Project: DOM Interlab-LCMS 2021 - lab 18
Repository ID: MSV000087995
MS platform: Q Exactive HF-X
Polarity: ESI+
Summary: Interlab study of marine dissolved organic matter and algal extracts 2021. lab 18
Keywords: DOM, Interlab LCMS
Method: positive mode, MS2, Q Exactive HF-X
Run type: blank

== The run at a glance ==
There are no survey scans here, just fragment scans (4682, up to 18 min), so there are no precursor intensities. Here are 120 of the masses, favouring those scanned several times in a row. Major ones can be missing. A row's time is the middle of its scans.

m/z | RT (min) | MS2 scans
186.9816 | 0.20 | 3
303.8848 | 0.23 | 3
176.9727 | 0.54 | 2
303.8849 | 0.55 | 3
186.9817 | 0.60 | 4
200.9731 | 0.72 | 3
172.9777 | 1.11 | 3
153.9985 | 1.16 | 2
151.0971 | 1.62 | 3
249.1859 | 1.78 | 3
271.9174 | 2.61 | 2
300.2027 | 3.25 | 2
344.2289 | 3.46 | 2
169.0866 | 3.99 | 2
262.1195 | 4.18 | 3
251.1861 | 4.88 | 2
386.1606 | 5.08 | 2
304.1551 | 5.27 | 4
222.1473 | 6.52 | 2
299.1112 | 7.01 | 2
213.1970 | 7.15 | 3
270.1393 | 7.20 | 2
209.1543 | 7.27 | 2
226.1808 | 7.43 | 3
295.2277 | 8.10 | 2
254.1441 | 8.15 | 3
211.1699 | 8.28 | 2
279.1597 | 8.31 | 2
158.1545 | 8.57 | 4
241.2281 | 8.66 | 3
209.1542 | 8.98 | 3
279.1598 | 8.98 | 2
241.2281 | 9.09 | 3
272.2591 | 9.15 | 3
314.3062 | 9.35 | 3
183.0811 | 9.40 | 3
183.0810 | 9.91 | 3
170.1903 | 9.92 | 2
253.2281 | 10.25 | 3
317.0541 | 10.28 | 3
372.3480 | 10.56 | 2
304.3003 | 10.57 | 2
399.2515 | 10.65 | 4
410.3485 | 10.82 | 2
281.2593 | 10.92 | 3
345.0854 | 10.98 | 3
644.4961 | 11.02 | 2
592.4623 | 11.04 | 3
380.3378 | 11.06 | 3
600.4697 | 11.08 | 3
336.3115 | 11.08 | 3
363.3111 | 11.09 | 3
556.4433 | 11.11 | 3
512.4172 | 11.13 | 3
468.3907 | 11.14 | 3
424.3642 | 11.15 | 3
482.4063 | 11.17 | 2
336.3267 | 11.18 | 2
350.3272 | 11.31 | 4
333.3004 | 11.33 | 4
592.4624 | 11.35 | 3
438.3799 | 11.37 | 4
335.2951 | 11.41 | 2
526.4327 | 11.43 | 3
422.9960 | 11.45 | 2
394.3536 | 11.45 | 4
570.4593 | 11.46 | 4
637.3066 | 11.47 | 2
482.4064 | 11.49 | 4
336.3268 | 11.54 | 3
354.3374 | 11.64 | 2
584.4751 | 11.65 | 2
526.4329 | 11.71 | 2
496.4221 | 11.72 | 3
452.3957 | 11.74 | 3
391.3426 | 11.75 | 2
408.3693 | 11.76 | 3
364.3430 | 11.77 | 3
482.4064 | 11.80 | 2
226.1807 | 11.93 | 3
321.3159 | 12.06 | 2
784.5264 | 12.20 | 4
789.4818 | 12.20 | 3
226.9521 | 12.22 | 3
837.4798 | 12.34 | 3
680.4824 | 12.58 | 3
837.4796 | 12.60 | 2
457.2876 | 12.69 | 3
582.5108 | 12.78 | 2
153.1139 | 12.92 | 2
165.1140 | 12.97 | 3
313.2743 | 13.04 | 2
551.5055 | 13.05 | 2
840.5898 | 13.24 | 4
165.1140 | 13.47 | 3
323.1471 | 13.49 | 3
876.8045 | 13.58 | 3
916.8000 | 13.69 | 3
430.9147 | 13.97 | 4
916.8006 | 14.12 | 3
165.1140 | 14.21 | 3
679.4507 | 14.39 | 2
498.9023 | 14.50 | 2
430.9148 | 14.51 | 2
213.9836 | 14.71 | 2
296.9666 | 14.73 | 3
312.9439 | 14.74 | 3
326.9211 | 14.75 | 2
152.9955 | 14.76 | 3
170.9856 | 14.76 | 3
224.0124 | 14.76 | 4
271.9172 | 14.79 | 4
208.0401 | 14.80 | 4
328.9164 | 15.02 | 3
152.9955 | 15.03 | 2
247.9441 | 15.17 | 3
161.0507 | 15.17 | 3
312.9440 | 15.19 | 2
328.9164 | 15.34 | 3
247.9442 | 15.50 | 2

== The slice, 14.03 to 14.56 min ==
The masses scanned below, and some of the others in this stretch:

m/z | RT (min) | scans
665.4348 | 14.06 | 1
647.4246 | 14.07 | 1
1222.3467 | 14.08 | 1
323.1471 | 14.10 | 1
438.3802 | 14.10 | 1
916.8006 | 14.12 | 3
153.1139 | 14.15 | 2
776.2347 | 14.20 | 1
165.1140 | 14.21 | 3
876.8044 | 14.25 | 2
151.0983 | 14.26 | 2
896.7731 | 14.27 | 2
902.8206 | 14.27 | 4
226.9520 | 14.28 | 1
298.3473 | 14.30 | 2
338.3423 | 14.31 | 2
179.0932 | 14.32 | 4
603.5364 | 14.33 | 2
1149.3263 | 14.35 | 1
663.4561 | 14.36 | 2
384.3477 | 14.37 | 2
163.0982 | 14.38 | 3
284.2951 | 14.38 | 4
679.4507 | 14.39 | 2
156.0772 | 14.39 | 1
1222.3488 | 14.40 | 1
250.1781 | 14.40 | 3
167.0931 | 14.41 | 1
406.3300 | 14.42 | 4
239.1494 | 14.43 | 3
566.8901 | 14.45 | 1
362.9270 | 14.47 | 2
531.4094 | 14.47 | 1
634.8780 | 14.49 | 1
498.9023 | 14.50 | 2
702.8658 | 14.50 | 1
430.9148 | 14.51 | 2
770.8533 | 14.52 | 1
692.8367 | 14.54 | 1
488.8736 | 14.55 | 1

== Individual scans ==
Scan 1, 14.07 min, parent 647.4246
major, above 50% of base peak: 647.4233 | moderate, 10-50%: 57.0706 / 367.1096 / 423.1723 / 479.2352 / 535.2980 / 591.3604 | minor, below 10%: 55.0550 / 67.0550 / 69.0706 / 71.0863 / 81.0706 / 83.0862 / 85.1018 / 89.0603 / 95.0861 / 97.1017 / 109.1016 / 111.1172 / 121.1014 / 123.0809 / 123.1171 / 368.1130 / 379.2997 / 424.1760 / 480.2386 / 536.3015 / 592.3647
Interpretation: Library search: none. Candidate ion formulas, none certain: C30H63O14+ 0.27. Low-mass fragments fit 123.1171 C9H15+, 123.0809 C8H11O+, 121.1014 C9H13+, 111.1172 C8H15+, 109.1016 C8H13+, 97.1017 C7H13+, 95.0861 C7H11+, 89.0603 C4H9O2+, 85.1018 C6H13+, 83.0862 C6H11+, 81.0706 C6H9+, 71.0863 C5H11+, 69.0706 C5H9+, 67.0550 C5H7+, 57.0706 C4H9+, 55.0550 C4H7+.

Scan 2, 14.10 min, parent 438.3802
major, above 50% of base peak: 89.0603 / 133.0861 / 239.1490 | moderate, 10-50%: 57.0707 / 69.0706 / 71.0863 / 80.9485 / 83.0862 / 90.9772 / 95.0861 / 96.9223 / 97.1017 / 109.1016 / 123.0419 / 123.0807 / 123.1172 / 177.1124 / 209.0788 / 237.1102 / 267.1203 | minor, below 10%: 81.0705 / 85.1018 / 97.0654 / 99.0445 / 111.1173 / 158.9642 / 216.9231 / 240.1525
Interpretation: Tentative composition C23H52NO6+. Class: Organooxygen compounds.
Chance of each structure for C23H48O6 [M+NH4]+: 2-[2-[2-[2-(2-tridecoxyethoxy)ethoxy]ethoxy]ethoxy]ethanol, CCCCCCCCCCCCCOCCOCCOCCOCCOCCO: 38% | CCCCCCCC(CCCCC)OCCOCCOCCOCCOCCO: 3% | CCCCCCCCC(CCCC)OCCOCCOCCOCCOCCO: 3% | something else: 56%
Annotated peaks: 239.1490 C10H23O6+ loss of C13H29N | 123.1172 C9H15+ | 123.0807 C8H11O+ | 111.1173 C8H15+ | 109.1016 C8H13+ | 99.0445 C5H7O2+ | 97.1017 C7H13+ | 97.0654 C6H9O+ | 95.0861 C7H11+ | 85.1018 C6H13+ | 83.0862 C6H11+ | 81.0705 C6H9+ | 71.0863 C5H11+ | 69.0706 C5H9+ | 57.0707 C4H9+

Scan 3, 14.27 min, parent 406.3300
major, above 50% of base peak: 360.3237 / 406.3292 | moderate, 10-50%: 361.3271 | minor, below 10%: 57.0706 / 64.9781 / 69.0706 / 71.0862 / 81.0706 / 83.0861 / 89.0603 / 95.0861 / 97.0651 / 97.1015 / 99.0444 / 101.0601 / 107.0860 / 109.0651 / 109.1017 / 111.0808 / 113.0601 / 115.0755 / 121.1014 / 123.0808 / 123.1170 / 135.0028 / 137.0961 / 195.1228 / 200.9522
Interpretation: Composition C23H45NNaO3+; not identified further. This ion alone may not settle the call.
Annotated peaks: 406.3292 C23H45NNaO3+ precursor | 360.3237 C22H43NNaO+ loss of CH2O2 | 123.0808 C8H11O+ | 121.1014 C9H13+ | 113.0601 C6H9O2+ | 109.1017 C8H13+ | 99.0444 C5H7O2+ | 97.0651 C6H9O+ | 95.0861 C7H11+ | 69.0706 C5H9+

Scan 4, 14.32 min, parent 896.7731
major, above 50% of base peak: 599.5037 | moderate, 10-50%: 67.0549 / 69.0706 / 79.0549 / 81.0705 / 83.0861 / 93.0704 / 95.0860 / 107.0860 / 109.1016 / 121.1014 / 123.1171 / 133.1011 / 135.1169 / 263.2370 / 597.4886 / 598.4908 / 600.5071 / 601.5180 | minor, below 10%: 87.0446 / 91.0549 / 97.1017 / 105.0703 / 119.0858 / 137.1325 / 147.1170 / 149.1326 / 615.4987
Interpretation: triacylglycerol; TG 54:6; C57H98O6; [M+NH4]+. Sum composition; the individual chains are not resolved.
Annotated peaks: 615.4987 C39H67O5+ | 599.5037 C39H67O4+ | 597.4886 C39H65O4+ | 263.2370 C18H31O+ | 149.1326 C11H17+ | 147.1170 C11H15+ | 137.1325 C10H17+ | 135.1169 C10H15+ | 133.1011 C10H13+ | 123.1171 C9H15+ | 121.1014 C9H13+ | 119.0858 C9H11+ | 109.1016 C8H13+ | 107.0860 C8H11+ | 105.0703 C8H9+ | 97.1017 C7H13+ | 95.0860 C7H11+ | 93.0704 C7H9+ | 91.0549 C7H7+ | 87.0446 C4H7O2+ | 83.0861 C6H11+ | 81.0705 C6H9+ | 79.0549 C6H7+ | 69.0706 C5H9+ | 67.0549 C5H7+

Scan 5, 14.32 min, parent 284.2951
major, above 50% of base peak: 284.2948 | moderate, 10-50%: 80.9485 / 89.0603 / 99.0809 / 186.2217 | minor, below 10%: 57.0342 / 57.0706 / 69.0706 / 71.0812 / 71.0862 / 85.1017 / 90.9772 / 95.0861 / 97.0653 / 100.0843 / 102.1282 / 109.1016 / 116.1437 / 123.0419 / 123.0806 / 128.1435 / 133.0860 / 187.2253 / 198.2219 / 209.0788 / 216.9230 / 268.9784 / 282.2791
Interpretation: Ion C18H38NO+, likely [M+H]+ of C18H37NO; structure open.
Annotated peaks: 284.2948 C18H38NO+ precursor | 198.2219 C13H28N+ loss of C5H10O | 186.2217 C12H28N+ loss of C6H10O | 128.1435 C8H18N+ loss of C10H20O | 116.1437 C7H18N+ loss of C11H20O | 109.1016 C8H13+ | 102.1282 C6H16N+ loss of C12H22O | 99.0809 C6H11O+ loss of C12H27N | 97.0653 C6H9O+ | 95.0861 C7H11+ | 85.1017 C6H13+ loss of C12H25NO | 71.0862 C5H11+ | 69.0706 C5H9+ | 57.0706 C4H9+ | 57.0342 C3H5O+

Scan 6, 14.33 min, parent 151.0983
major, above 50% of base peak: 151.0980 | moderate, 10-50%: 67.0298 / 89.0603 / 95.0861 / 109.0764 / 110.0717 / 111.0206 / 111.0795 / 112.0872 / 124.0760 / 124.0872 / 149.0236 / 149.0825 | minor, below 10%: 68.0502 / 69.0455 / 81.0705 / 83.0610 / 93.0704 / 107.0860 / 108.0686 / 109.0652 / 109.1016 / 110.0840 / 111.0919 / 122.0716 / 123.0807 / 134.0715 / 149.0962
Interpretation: Composition C7H11N4+; not identified further.
Annotated peaks: 151.0980 C7H11N4+ precursor | 134.0715 C7H8N3+ loss of NH3 | 124.0872 C6H10N3+ loss of HCN | 122.0716 C6H8N3+ loss of CH3N | 112.0872 C5H10N3+ loss of C2HN | 111.0919 C6H11N2+ loss of CN2 | 110.0717 C5H8N3+ loss of C2H3N | 109.0764 C6H9N2+ loss of CH2N2 | 108.0686 C6H8N2+• | 83.0610 C4H7N2+ loss of C3H4N2 | 69.0455 C3H5N2+ loss of C4H6N2 | 68.0502 C4H6N+ loss of C3H5N3 | 67.0298 C3H3N2+ loss of C4H8N2

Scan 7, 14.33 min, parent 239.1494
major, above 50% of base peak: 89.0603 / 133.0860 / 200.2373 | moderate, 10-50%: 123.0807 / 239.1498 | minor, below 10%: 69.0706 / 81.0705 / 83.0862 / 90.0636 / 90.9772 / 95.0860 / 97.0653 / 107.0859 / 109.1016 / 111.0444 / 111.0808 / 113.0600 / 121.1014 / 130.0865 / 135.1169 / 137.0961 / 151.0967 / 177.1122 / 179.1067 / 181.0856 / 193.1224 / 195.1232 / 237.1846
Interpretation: pentaethylene glycol, OCCOCCOCCOCCOCCO; C10H22O6, [M+H]+. No standard was run. Class: Organooxygen compounds.
Chance of each structure for C10H22O6 [M+H]+: pentaethylene glycol, OCCOCCOCCOCCOCCO: 91% | something else: 9%
Annotated peaks: 239.1498 C10H23O6+ precursor | 195.1232 C8H19O5+ loss of C2H4O | 177.1122 C8H17O4+ from *CCOCCOCCOCCO | 151.0967 C6H15O4+ from *OCCOCCOCCO | 137.0961 C9H13O+ | 133.0860 C6H13O3+ from *CCOCCOCCO | 123.0807 C8H11O+ | 121.1014 C9H13+ | 113.0600 C6H9O2+ | 111.0808 C7H11O+ | 111.0444 C6H7O2+ | 109.1016 C8H13+ | 107.0859 C8H11+ | 95.0860 C7H11+ | 89.0603 C4H9O2+ from *CCOCCO | 83.0862 C6H11+ | 81.0705 C6H9+ | 69.0706 C5H9+

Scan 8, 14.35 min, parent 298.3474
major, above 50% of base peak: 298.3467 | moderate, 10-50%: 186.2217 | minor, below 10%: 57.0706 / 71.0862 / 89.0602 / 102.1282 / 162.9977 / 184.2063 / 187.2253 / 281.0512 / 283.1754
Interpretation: Composition C20H44N+; not identified further. Class: Organonitrogen compounds.
Annotated peaks: 298.3467 C20H44N+ precursor | 186.2217 C12H28N+ loss of C8H16 | 102.1282 C6H16N+ loss of C14H28 | 71.0862 C5H11+ | 57.0706 C4H9+

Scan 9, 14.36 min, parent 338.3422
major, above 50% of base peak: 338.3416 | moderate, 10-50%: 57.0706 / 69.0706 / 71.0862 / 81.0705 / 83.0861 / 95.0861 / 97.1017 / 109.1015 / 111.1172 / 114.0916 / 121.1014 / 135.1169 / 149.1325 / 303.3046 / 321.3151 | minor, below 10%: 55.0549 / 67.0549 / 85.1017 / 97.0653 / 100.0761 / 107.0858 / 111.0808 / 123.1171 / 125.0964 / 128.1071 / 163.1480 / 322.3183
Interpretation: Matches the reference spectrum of FA 22:1 amide: C22H43NO, ion [M+H]+. Double-bond position and branching are not determined. (fatty acid amide).
Annotated peaks: 338.3416 C22H44NO+ precursor | 303.3046 C22H39+ loss of H2O + NH3 | 163.1480 C12H19+ | 149.1325 C11H17+ | 135.1169 C10H15+ | 128.1071 C7H14NO+ | 125.0964 C8H13O+ | 123.1171 C9H15+ | 121.1014 C9H13+ | 114.0916 C6H12NO+ | 111.1172 C8H15+ | 111.0808 C7H11O+ | 109.1015 C8H13+ | 107.0858 C8H11+ | 100.0761 C5H10NO+ | 97.1017 C7H13+ | 97.0653 C6H9O+ | 95.0861 C7H11+ | 85.1017 C6H13+ | 83.0861 C6H11+ | 81.0705 C6H9+ | 71.0862 C5H11+ | 69.0706 C5H9+ | 67.0549 C5H7+ | 57.0706 C4H9+ | 55.0549 C4H7+

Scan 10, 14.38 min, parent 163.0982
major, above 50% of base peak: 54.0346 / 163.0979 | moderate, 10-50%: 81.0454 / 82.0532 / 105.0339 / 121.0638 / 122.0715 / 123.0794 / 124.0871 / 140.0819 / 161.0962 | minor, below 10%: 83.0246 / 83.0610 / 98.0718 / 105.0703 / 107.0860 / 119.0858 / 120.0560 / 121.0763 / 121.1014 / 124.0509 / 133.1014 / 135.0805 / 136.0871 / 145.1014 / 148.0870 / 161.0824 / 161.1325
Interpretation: Composition C8H11N4+; not identified further.
Annotated peaks: 163.0979 C8H11N4+ precursor | 136.0871 C7H10N3+ loss of HCN | 124.0871 C6H10N3+ loss of C2HN | 123.0794 C6H9N3+• | 122.0715 C6H8N3+ loss of C2H3N | 121.0763 C7H9N2+ loss of CH2N2 | 121.0638 C6H7N3+• | 120.0560 C6H6N3+ loss of C2H5N | 98.0718 C4H8N3+ loss of C4H3N | 83.0610 C4H7N2+ loss of C4H4N2 | 81.0454 C4H5N2+ loss of C4H6N2 | 54.0346 C3H4N+ loss of C5H7N3

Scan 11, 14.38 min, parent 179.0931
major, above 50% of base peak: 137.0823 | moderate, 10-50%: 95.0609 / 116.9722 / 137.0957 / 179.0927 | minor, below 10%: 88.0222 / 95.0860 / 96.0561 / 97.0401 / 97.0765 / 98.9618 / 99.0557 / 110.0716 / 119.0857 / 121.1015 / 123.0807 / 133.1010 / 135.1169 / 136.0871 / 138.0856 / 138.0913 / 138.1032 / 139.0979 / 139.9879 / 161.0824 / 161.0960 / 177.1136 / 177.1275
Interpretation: Tentative composition C8H11N4O+.
Annotated peaks: 179.0927 C8H11N4O+ precursor | 161.0824 C8H9N4+ loss of H2O | 137.0957 C7H11N3+• | 137.0823 C6H9N4+ loss of C2H2O | 136.0871 C7H10N3+ loss of HNCO | 110.0716 C5H8N3+ loss of C3H3NO | 99.0557 C4H7N2O+ loss of C4H4N2 | 97.0401 C4H5N2O+ loss of C4H6N2 | 95.0609 C5H7N2+ loss of C3H4N2O

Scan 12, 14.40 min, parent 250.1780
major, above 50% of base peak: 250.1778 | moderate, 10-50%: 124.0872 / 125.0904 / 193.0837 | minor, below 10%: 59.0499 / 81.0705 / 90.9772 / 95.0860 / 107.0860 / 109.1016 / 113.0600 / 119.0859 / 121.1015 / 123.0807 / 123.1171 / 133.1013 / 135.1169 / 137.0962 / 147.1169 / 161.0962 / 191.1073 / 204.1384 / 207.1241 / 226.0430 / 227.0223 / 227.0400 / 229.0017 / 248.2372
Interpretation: Composition C13H25NNaO2+; not identified further. This ion alone may not settle the call.
Annotated peaks: 250.1778 C13H25NNaO2+ precursor | 147.1169 C11H15+ | 137.0962 C9H13O+ | 135.1169 C10H15+ | 133.1013 C10H13+ | 123.1171 C9H15+ loss of C4H10NNaO2 | 123.0807 C8H11O+ | 121.1015 C9H13+ | 119.0859 C9H11+ | 113.0600 C6H9O2+ loss of C7H16NNa | 109.1016 C8H13+ loss of C5H12NNaO2 | 107.0860 C8H11+ | 95.0860 C7H11+ loss of C6H14NNaO2 | 81.0705 C6H9+ loss of C7H16NNaO2 | 59.0499 C3H7O+ loss of C10H18NNaO

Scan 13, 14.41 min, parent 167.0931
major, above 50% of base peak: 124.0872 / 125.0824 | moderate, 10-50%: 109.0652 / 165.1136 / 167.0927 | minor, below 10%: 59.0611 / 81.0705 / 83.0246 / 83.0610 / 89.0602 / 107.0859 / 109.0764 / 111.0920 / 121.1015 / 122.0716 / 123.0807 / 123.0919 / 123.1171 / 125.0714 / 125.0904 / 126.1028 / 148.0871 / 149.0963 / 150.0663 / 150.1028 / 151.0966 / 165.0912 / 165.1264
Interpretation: Ion C7H11N4O+, likely [M+H]+ of C7H10N4O; structure open.
Chance of each structure for C7H10N4O [M+H]+: N-(2-amino-6-methylpyrimidin-4-yl)acetamide, CC(=O)Nc1cc(C)nc(N)n1: 6% | CC(=O)Nc1nnc(C)c(C)n1 (in silico): 5% | something else: 89%
Annotated peaks: 167.0927 C7H11N4O+ precursor | 150.0663 C7H8N3O+ loss of NH3 | 125.0824 C5H9N4+ loss of C2H2O | 125.0714 C6H9N2O+ loss of CH2N2 | 124.0872 C6H10N3+ loss of HNCO | 122.0716 C6H8N3+ loss of CH3NO | 111.0920 C6H11N2+ loss of CN2O | 109.0764 C6H9N2+ loss of CH2N2O | 83.0610 C4H7N2+ loss of C3H4N2O | 83.0246 C3H3N2O+ loss of C4H8N2 | 59.0611 C2H7N2+ loss of C5H4N2O

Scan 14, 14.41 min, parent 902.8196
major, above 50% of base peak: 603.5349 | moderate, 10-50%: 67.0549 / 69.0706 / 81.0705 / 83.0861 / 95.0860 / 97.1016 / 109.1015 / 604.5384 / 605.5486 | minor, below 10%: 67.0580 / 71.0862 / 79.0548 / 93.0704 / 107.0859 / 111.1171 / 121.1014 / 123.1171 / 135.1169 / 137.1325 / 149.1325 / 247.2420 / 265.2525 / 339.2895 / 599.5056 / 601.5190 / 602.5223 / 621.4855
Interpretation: [M+NH4]+ of TG 54:3, C57H104O6 (rule-based lipid annotation). Sum composition; the individual chains are not resolved.
Annotated peaks: 603.5349 C39H71O4+ | 601.5190 C39H69O4+ | 339.2895 C21H39O3+ | 149.1325 C11H17+ | 135.1169 C10H15+ | 123.1171 C9H15+ | 121.1014 C9H13+ | 111.1171 C8H15+ | 109.1015 C8H13+ | 107.0859 C8H11+ | 97.1016 C7H13+ | 95.0860 C7H11+ | 93.0704 C7H9+ | 83.0861 C6H11+ | 81.0705 C6H9+ | 69.0706 C5H9+ | 67.0549 C5H7+

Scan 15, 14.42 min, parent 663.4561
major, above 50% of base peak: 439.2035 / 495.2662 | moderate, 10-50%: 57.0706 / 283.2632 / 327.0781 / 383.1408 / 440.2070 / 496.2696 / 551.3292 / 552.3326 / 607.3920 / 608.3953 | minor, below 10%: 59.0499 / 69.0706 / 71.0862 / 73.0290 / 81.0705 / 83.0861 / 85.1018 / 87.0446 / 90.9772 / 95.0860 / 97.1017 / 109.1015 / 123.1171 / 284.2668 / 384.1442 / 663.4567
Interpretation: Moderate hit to Tris(2,4-di-tert-butylphenyl)phosphate, CC(C)(C)c1ccc(OP(=O)(Oc2ccc(C(C)(C)C)cc2C(C)(C)C)Oc2ccc(C(C)(C)C)cc2C(C)(C)C)c(C(C)(C)C)c1; C42H63O4P as [M+H]+. The formula is firmer than the structure. Compound class: Organic acids and derivatives > Organic phosphoric acids and derivatives.
Annotated peaks: 663.4567 C42H64O4P+ precursor | 607.3920 C38H56O4P+ loss of C4H8 | 551.3292 C34H48O4P+ loss of C8H16 | 495.2662 C30H40O4P+ loss of C12H24 | 439.2035 C26H32O4P+ | 383.1408 C22H24O4P+ | 327.0781 C18H16O4P+

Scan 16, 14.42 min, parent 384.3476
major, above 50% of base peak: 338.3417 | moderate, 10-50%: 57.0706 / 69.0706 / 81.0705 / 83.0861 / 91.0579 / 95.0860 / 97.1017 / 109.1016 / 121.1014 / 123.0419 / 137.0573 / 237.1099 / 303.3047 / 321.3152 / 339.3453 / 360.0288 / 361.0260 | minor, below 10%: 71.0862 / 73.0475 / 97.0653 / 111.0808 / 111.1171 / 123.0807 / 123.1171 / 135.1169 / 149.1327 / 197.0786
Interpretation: Composition C23H46NO3+; not identified further.
Annotated peaks: 338.3417 C22H44NO+ loss of CH2O2 | 321.3152 C22H41O+ loss of CH5NO2 | 303.3047 C22H39+ | 149.1327 C11H17+ | 135.1169 C10H15+ | 123.1171 C9H15+ | 123.0807 C8H11O+ | 121.1014 C9H13+ | 111.1171 C8H15+ | 111.0808 C7H11O+ | 109.1016 C8H13+ | 97.1017 C7H13+ | 97.0653 C6H9O+ | 95.0860 C7H11+ | 83.0861 C6H11+ | 81.0705 C6H9+ | 71.0862 C5H11+ | 69.0706 C5H9+ | 57.0706 C4H9+

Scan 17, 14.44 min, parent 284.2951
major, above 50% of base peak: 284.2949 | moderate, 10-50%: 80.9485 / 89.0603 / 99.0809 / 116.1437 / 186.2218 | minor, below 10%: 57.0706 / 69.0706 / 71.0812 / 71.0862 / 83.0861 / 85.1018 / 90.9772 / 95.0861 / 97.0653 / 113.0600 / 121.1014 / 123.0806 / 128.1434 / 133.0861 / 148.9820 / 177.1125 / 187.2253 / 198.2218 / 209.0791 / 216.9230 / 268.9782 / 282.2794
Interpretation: Ion C18H38NO+, likely [M+H]+ of C18H37NO; structure open.
Annotated peaks: 284.2949 C18H38NO+ precursor | 198.2218 C13H28N+ loss of C5H10O | 186.2218 C12H28N+ loss of C6H10O | 128.1434 C8H18N+ loss of C10H20O | 121.1014 C9H13+ | 116.1437 C7H18N+ loss of C11H20O | 99.0809 C6H11O+ loss of C12H27N | 97.0653 C6H9O+ | 95.0861 C7H11+ | 85.1018 C6H13+ loss of C12H25NO | 83.0861 C6H11+ | 71.0862 C5H11+ | 69.0706 C5H9+ | 57.0706 C4H9+

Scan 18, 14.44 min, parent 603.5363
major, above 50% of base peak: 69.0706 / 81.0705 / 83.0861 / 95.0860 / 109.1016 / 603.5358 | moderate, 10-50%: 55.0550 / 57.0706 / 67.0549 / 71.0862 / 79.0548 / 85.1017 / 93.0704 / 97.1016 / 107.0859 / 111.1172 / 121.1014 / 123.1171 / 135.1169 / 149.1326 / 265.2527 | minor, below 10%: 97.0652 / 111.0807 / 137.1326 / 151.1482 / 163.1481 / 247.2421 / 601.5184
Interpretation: Composition C39H71O4+; not identified further. Class: Glycerolipids.
Annotated peaks: 603.5358 C39H71O4+ precursor | 265.2527 C18H33O+ | 247.2421 C18H31+ | 163.1481 C12H19+ | 151.1482 C11H19+ | 149.1326 C11H17+ | 137.1326 C10H17+ | 135.1169 C10H15+ | 123.1171 C9H15+ | 121.1014 C9H13+ | 111.1172 C8H15+ | 111.0807 C7H11O+ | 109.1016 C8H13+ | 107.0859 C8H11+ | 97.1016 C7H13+ | 97.0652 C6H9O+ | 95.0860 C7H11+ | 93.0704 C7H9+ | 85.1017 C6H13+ | 83.0861 C6H11+ | 81.0705 C6H9+ | 79.0548 C6H7+ | 71.0862 C5H11+ | 69.0706 C5H9+ | 67.0549 C5H7+ | 57.0706 C4H9+ | 55.0550 C4H7+

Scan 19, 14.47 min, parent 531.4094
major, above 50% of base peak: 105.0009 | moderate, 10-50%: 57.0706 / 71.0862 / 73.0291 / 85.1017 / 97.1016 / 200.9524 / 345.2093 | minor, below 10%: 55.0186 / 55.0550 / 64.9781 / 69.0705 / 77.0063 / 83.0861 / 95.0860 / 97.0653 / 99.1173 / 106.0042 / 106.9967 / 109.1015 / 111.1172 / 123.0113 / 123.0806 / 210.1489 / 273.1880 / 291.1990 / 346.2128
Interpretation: [M+H]+ of C30H58O5S; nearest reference CCCCCCCCCCCCOC(=O)CCSCCC(=O)OCCCCCCC(O)CCCCC, or a close isomer. Chain isomers are possible. Class: Organic acids and derivatives / Carboxylic acids and derivatives.
Annotated peaks: 291.1990 C15H31O3S+ | 123.0113 C3H7O3S+ | 111.1172 C8H15+ | 105.0009 C3H5O2S+ | 99.1173 C7H15+ | 97.1016 C7H13+ | 85.1017 C6H13+ | 83.0861 C6H11+ | 77.0063 C2H5OS+ | 73.0291 C3H5O2+ | 71.0862 C5H11+

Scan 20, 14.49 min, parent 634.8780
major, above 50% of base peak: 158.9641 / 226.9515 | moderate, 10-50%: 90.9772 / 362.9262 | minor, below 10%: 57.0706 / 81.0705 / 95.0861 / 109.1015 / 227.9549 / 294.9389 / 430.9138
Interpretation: Likely salt cluster ion.

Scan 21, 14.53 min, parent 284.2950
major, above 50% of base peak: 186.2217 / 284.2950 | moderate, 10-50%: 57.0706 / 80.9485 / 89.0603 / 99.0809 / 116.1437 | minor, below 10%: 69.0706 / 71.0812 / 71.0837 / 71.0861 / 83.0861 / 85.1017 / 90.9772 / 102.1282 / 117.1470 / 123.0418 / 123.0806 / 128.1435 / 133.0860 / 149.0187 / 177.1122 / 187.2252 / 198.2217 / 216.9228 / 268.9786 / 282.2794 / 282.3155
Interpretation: Ion C18H38NO+, likely [M+H]+ of C18H37NO; structure open.
Annotated peaks: 284.2950 C18H38NO+ precursor | 198.2217 C13H28N+ loss of C5H10O | 186.2217 C12H28N+ loss of C6H10O | 128.1435 C8H18N+ loss of C10H20O | 116.1437 C7H18N+ loss of C11H20O | 102.1282 C6H16N+ loss of C12H22O | 99.0809 C6H11O+ loss of C12H27N | 85.1017 C6H13+ loss of C12H25NO | 71.0861 C5H11+ | 57.0706 C4H9+

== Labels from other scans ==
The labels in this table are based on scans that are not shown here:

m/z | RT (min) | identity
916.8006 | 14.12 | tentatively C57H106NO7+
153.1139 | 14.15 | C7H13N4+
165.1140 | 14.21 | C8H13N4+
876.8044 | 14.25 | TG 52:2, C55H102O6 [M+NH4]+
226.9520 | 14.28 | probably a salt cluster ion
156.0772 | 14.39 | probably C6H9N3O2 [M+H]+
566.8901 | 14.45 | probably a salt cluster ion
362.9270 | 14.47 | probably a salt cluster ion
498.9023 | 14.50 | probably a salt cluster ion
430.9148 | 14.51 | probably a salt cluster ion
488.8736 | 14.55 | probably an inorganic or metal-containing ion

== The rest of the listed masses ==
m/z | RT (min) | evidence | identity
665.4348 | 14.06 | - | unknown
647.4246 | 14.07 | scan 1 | unknown
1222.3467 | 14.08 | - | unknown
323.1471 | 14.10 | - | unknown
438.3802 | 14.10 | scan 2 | tentatively C23H52NO6+
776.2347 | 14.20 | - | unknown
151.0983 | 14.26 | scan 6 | C7H11N4+
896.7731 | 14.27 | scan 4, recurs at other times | TG 54:6, C57H98O6 [M+NH4]+ (perhaps background, or a peak's tail)
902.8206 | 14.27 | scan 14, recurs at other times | TG 54:3, C57H104O6 [M+NH4]+ (perhaps background, or a peak's tail)
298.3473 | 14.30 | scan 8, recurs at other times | C20H44N+ (perhaps background, or a peak's tail)
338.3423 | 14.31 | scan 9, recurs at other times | putatively FA 22:1 amide, C22H43NO [M+H]+, usually a lab contaminant (perhaps background, or a peak's tail)
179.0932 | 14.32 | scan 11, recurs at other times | tentatively C8H11N4O+ (perhaps background, or a peak's tail)
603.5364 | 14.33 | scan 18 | C39H71O4+
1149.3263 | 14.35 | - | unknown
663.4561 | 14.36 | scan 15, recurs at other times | tentatively Tris(2,4-di-tert-butylphenyl)phosphate or an isomer, C42H63O4P [M+H]+, usually a lab contaminant (perhaps background, or a peak's tail)
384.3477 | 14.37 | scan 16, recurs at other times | C23H46NO3+ (perhaps background, or a peak's tail)
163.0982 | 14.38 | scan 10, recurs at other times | C8H11N4+ (perhaps background, or a peak's tail)
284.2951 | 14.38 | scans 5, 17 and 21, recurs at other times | probably C18H37NO [M+H]+ (perhaps background, or a peak's tail)
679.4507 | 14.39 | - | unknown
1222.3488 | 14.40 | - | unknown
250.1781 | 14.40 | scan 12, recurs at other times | probably C13H25NNaO2+ (perhaps background, or a peak's tail)
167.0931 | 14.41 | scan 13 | probably C7H10N4O [M+H]+
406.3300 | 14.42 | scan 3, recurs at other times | probably C23H45NNaO3+ (perhaps background, or a peak's tail)
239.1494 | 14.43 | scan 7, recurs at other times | pentaethylene glycol, C10H22O6 [M+H]+, usually a lab contaminant (perhaps background, or a peak's tail)
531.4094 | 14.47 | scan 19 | tentatively CCCCCCCCCCCCOC(=O)CCSCCC(=O)OCCCCCCC(O)CCCCC or an isomer, C30H58O5S [M+H]+, usually a lab contaminant
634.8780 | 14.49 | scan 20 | probably a salt cluster ion
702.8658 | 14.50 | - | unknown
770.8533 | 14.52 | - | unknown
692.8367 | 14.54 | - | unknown